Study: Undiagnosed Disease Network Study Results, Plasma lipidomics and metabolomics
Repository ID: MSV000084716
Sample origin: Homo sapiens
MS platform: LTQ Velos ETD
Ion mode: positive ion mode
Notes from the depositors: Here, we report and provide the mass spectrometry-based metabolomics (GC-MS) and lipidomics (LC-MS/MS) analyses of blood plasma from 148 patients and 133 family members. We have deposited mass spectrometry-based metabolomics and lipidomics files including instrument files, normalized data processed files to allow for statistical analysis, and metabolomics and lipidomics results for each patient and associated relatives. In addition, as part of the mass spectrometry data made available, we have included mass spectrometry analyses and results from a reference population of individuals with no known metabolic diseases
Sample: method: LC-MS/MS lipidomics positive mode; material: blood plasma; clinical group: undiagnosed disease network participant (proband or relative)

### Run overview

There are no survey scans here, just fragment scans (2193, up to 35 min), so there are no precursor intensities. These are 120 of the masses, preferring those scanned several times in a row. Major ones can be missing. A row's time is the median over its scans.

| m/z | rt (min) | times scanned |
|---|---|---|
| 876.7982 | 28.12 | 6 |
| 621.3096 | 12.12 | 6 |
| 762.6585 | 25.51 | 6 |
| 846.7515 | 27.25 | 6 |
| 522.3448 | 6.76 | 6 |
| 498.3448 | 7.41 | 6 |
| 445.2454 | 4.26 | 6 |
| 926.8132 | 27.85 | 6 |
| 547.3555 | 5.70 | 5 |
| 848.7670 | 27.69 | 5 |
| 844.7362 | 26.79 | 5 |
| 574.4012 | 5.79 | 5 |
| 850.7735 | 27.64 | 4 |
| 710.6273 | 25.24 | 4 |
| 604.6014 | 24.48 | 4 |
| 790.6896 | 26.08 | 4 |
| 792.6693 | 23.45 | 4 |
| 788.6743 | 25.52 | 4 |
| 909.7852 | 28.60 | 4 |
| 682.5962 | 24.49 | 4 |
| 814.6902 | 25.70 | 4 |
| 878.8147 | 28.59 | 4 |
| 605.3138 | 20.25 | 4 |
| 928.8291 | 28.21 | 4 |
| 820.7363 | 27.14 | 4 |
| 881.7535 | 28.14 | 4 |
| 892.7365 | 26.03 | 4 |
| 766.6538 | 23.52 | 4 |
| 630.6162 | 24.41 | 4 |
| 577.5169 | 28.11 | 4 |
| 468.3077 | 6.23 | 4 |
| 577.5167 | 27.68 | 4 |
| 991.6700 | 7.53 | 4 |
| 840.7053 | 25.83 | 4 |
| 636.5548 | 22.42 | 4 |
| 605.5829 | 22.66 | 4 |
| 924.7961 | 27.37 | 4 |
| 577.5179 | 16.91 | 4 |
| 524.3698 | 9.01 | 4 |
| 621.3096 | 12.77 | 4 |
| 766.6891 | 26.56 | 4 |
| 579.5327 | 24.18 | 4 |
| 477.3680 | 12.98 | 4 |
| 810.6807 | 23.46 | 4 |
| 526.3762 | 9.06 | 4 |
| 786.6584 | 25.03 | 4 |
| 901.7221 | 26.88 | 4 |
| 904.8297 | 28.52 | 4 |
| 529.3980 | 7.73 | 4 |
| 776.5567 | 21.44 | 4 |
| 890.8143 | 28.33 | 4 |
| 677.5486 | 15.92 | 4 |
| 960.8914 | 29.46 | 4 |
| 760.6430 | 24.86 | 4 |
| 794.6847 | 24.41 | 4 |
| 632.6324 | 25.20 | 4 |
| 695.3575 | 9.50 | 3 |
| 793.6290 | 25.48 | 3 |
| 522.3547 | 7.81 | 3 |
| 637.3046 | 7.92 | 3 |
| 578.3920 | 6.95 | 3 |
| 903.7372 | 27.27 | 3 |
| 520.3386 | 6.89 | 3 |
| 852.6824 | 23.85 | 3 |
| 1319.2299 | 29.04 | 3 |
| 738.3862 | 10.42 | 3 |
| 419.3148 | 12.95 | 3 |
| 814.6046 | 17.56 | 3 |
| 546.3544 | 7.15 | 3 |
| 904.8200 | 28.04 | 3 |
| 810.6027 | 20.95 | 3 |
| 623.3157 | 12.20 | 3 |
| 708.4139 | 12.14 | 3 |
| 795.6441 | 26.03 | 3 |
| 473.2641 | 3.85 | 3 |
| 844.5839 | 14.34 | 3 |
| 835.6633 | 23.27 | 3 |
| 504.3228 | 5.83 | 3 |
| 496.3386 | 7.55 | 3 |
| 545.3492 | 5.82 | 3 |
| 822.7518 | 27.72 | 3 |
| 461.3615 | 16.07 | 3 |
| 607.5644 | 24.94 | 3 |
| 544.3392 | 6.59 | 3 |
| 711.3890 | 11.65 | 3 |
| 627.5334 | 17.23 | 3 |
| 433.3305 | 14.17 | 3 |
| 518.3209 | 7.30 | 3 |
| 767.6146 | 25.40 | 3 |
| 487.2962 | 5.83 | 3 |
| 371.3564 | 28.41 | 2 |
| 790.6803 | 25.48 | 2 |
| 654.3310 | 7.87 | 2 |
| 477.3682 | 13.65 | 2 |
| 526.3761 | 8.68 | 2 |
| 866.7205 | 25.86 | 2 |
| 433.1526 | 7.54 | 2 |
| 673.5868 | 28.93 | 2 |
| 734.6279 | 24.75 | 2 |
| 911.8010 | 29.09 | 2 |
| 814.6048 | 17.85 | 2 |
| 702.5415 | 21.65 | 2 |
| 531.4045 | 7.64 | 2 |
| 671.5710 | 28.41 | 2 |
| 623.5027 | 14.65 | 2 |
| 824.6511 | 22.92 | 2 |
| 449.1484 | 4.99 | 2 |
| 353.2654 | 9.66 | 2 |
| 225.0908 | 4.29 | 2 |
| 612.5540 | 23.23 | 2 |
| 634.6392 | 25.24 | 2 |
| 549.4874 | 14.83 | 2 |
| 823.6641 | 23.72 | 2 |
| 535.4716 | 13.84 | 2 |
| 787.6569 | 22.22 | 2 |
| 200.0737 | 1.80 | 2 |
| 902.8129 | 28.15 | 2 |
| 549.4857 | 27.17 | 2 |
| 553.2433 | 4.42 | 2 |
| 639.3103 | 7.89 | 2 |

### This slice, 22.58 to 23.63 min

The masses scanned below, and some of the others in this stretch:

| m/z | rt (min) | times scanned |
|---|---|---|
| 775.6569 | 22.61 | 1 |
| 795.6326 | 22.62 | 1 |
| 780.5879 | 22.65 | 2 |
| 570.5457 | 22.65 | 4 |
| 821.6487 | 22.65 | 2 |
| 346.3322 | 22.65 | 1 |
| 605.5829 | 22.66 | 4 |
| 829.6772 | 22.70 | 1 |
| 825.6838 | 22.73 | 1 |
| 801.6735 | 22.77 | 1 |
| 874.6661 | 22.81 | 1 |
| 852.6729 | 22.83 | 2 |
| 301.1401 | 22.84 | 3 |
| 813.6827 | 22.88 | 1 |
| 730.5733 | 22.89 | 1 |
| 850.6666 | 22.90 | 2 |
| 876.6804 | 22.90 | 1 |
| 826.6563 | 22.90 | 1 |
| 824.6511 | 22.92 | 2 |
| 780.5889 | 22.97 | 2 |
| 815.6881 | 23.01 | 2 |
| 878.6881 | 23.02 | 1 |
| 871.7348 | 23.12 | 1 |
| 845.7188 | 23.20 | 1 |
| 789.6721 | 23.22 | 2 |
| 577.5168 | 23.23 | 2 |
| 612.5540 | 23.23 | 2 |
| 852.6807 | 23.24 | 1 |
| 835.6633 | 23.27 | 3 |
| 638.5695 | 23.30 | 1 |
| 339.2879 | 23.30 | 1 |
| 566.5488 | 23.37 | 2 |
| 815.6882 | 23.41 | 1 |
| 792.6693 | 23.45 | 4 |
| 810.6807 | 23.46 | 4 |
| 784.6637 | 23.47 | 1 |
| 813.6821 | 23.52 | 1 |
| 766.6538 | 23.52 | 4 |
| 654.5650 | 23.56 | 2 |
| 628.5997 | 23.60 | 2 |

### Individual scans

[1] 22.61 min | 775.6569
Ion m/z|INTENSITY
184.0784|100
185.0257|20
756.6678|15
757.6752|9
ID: Ion formula probably C44H90N2O6P+. What was isolated is the M+2 isotope of that ion.

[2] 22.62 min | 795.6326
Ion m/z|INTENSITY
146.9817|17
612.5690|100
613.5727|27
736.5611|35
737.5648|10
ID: Ion C44H89N2NaO6P+, likely [M+Na]+ of C44H89N2O6P; structure open. Confidence 0.78. Class: Sphingolipids.

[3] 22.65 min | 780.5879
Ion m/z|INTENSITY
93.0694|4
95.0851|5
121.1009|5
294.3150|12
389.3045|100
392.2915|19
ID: The ion is C45H83NO7P+. Confidence 1.00. Class: Glycerophospholipids.

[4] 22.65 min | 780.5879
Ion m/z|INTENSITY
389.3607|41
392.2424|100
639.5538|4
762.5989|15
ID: Ion formula probably C45H83NO7P+.

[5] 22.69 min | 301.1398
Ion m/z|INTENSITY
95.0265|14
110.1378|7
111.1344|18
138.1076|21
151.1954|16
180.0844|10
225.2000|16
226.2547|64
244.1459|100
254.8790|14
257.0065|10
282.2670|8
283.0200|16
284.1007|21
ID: Ion formula probably C16H22NaO4+. A better scan would help confirm this.

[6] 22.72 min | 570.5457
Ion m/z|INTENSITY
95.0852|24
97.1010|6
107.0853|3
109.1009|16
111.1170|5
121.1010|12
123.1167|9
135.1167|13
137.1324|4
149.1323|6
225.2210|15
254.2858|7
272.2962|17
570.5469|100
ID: Ion formula probably C35H72NO4+. A better scan would help confirm this. Confidence 0.74.

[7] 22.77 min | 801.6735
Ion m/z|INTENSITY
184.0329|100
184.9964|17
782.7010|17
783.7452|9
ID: Ion formula probably C46H92N2O6P+. What was isolated is the M+2 isotope of that ion.

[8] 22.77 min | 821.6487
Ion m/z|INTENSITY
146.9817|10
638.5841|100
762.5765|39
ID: Ion C46H91N2NaO6P+, likely [M+Na]+ of C46H91N2O6P; structure open. Confidence 0.99. Class: Sphingolipids.

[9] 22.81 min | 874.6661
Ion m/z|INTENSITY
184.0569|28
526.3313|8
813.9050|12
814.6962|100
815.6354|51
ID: Ion formula probably C52H93NO7P+. A better scan would help confirm this.

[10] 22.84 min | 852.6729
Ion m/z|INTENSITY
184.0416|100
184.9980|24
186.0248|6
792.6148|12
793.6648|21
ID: Ion formula probably C50H93NO7P+. What was isolated is the M+2 isotope of that ion.

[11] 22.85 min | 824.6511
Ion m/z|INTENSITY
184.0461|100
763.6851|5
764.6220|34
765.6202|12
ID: Ion formula probably C48H91NO7P+. A better scan would help confirm this.

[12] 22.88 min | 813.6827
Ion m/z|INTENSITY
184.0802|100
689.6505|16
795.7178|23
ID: Ion formula probably C47H94N2O6P+. A better scan would help confirm this.

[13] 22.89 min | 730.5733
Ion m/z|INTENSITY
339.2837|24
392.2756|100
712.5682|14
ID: The ion is C41H81NO7P+.

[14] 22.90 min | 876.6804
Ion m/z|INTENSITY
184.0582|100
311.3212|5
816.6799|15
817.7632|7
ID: Ion formula probably C52H95NO7P+. A better scan would help confirm this.

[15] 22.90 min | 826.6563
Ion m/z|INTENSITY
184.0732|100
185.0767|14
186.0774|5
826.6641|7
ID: Probably PC O-40:4, C48H90NO7P, as [M+H]+. What was isolated is the M+2 isotope of that ion. Confidence 0.76.

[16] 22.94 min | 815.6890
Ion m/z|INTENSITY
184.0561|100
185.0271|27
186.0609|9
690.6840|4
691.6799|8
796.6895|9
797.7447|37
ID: Ion formula probably C47H94N2O6P+. What was isolated is the M+2 isotope of that ion.

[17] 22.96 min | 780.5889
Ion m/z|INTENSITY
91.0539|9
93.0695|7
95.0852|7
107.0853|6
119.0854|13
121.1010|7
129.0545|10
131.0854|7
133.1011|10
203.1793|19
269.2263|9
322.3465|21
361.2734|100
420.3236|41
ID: The ion is C45H83NO7P+. Confidence 1.00. Class: Glycerophospholipids.

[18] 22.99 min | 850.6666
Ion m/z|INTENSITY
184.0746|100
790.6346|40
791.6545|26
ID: Probably PC O-42:5, C50H92NO7P, as [M+H]+. Confidence 0.82.

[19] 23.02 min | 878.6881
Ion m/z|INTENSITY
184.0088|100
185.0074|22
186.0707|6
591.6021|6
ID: Ion formula probably C52H95NO7P+. What was isolated is the M+2 isotope of that ion.

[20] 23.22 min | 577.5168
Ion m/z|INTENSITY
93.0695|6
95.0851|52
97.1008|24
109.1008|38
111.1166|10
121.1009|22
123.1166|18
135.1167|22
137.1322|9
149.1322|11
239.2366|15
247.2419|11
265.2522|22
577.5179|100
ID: The ion is C37H69O4+. Confidence 1.00.

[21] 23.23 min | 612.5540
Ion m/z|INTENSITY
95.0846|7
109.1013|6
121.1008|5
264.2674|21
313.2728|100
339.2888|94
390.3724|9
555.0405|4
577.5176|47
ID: The ion is C37H74NO5+. Confidence 1.00. Class: Glycerolipids.

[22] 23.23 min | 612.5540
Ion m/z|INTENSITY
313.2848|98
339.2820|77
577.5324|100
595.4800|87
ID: The ion is C37H74NO5+. A better scan would help confirm this. Much of the strong signal is not assigned to this ion.

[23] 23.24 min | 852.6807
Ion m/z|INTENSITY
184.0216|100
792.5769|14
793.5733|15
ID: Ion formula probably C50H95NO7P+. A better scan would help confirm this. Much of the strong signal is not assigned to this ion.

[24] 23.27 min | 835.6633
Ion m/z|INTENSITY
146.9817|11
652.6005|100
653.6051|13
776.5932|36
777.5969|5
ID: [M+Na]+ of SM 42:2;O2, C47H93N2O6P. Confidence 0.93.

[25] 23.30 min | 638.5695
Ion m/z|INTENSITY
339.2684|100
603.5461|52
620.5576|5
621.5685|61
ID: Tentatively the lipid Cer 39:2;O4 (C39H75NO5, [M+H]+). Confidence 0.53.

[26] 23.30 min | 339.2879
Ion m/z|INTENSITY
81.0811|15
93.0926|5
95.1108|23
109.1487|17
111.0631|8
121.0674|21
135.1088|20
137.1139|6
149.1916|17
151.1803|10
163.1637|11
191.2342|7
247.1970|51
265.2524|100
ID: Ion formula probably C21H39O3+. Much of the strong signal is not assigned to this ion.

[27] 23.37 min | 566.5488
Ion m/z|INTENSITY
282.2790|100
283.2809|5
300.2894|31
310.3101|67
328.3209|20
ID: Ion C36H72NO3+, likely [M+H]+ of C36H71NO3; structure open. Confidence 0.99. Class: Fatty Acyls.
Possible structures for C36H71NO3 [M+H]+ (probability): N-hexadecanoyl-N-(2-hydroxyethyl)octadecanamide, CCCCCCCCCCCCCCCCCC(=O)N(CCO)C(=O)CCCCCCCCCCCCCCC: 6% | CCCCCCCCCCCCCCCCCC(=O)NCCOC(=O)CCCCCCCCCCCCCCC (in silico): 3% | CCCCCCCCCCCCCCCCCC(=O)OCCNC(=O)CCCCCCCCCCCCCCC (in silico): 3% | none of these: 88%

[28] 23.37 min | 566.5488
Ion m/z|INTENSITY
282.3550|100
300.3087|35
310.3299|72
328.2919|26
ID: Ion formula probably C36H72NO3+. Much of the strong signal is not assigned to this ion.

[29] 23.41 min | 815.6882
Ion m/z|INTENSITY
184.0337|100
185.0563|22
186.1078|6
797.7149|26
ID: Ion formula probably C47H94N2O6P+. What was isolated is the M+2 isotope of that ion.

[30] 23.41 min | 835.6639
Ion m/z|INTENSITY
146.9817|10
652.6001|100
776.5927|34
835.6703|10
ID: [M+Na]+ of SM 42:2;O2, C47H93N2O6P. Confidence 0.95.

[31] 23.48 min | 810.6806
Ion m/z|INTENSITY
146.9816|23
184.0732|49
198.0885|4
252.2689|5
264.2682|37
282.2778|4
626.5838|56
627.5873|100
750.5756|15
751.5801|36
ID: HexCer 18:1;O2/24:1, C48H91NO8, [M+H]+; hexosylceramide by its class-specific fragments. Double-bond positions are not determined.

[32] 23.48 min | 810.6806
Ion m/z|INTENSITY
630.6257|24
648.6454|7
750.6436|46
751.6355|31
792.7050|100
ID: The ion is C48H92NO8+. A better scan would help confirm this.

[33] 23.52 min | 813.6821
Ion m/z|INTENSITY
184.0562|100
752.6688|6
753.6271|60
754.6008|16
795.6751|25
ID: Ion formula probably C47H94N2O6P+. A better scan would help confirm this.

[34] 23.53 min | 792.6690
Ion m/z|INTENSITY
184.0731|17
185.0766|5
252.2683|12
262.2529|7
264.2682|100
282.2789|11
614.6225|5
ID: Probably HexCer 42:2;O2, C48H91NO8, as [M+H-H2O]+. Confidence 0.80.

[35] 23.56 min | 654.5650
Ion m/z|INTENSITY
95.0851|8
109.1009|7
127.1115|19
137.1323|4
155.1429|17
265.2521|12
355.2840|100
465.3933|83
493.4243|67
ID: [M+NH4]+ of TG 36:1, C39H72O6 (rule-based lipid annotation).

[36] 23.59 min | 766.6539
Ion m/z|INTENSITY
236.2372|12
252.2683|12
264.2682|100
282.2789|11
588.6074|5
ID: Ion C46H88NO7+, likely [M+H-H2O]+ of C46H89NO8; structure open. Confidence 0.98.

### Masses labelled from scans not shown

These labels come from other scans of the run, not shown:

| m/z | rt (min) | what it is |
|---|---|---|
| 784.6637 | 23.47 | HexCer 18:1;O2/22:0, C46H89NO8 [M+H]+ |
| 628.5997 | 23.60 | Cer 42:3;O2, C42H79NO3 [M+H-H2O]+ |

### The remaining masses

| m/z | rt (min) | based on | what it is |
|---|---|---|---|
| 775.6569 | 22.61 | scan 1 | perhaps an isotope peak of C44H90N2O6P+ |
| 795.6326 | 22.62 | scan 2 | probably C44H89N2O6P [M+Na]+ |
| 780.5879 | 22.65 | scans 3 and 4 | C45H83NO7P+ |
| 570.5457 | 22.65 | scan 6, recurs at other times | tentatively C35H72NO4+ (perhaps background, or a peak's tail) |
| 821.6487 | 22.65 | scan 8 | probably C46H91N2O6P [M+Na]+ |
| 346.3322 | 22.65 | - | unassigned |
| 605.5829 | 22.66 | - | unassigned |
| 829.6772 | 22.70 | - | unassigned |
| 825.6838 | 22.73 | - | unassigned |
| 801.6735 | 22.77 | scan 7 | perhaps an isotope peak of C46H92N2O6P+ |
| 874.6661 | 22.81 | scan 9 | tentatively C52H93NO7P+ |
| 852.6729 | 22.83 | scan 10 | perhaps an isotope peak of C50H93NO7P+ |
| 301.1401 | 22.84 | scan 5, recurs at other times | tentatively C16H22NaO4+ (perhaps background, or a peak's tail) |
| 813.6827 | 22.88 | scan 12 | tentatively C47H94N2O6P+ |
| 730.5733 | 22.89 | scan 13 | probably C41H81NO7P+ |
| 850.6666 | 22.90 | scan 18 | likely PC O-42:5, C50H92NO7P [M+H]+ |
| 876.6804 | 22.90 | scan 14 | tentatively C52H95NO7P+ |
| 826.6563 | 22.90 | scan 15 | perhaps an isotope peak of C48H91NO7P+ |
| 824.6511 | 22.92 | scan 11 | tentatively C48H91NO7P+ |
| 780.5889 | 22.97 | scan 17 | C45H83NO7P+ |
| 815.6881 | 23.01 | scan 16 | perhaps an isotope peak of C47H94N2O6P+ |
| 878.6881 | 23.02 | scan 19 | perhaps an isotope peak of C52H95NO7P+ |
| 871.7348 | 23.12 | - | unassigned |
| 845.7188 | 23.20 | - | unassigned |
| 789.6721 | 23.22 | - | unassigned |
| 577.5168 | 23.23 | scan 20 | C37H69O4+ |
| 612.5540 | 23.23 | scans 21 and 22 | C37H74NO5+ |
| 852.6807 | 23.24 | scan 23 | tentatively C50H95NO7P+ (the spectrum may be mixed) |
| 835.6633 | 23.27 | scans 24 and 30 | SM 42:2;O2, C47H93N2O6P [M+Na]+ |
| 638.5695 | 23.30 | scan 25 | tentatively Cer 39:2;O4, C39H75NO5 [M+H]+ |
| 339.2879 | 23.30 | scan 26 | tentatively C21H39O3+ (the spectrum may be mixed) |
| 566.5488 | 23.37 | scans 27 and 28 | probably C36H71NO3 [M+H]+ |
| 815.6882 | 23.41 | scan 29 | perhaps an isotope peak of C47H94N2O6P+ |
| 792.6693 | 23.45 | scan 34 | likely HexCer 42:2;O2, C48H91NO8 [M+H-H2O]+ |
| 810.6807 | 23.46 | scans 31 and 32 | HexCer 18:1;O2/24:1, C48H91NO8 [M+H]+ |
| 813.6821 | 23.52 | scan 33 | tentatively C47H94N2O6P+ |
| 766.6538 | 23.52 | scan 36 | probably C46H89NO8 [M+H-H2O]+ |
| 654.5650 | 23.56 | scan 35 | TG 36:1, C39H72O6 [M+NH4]+ |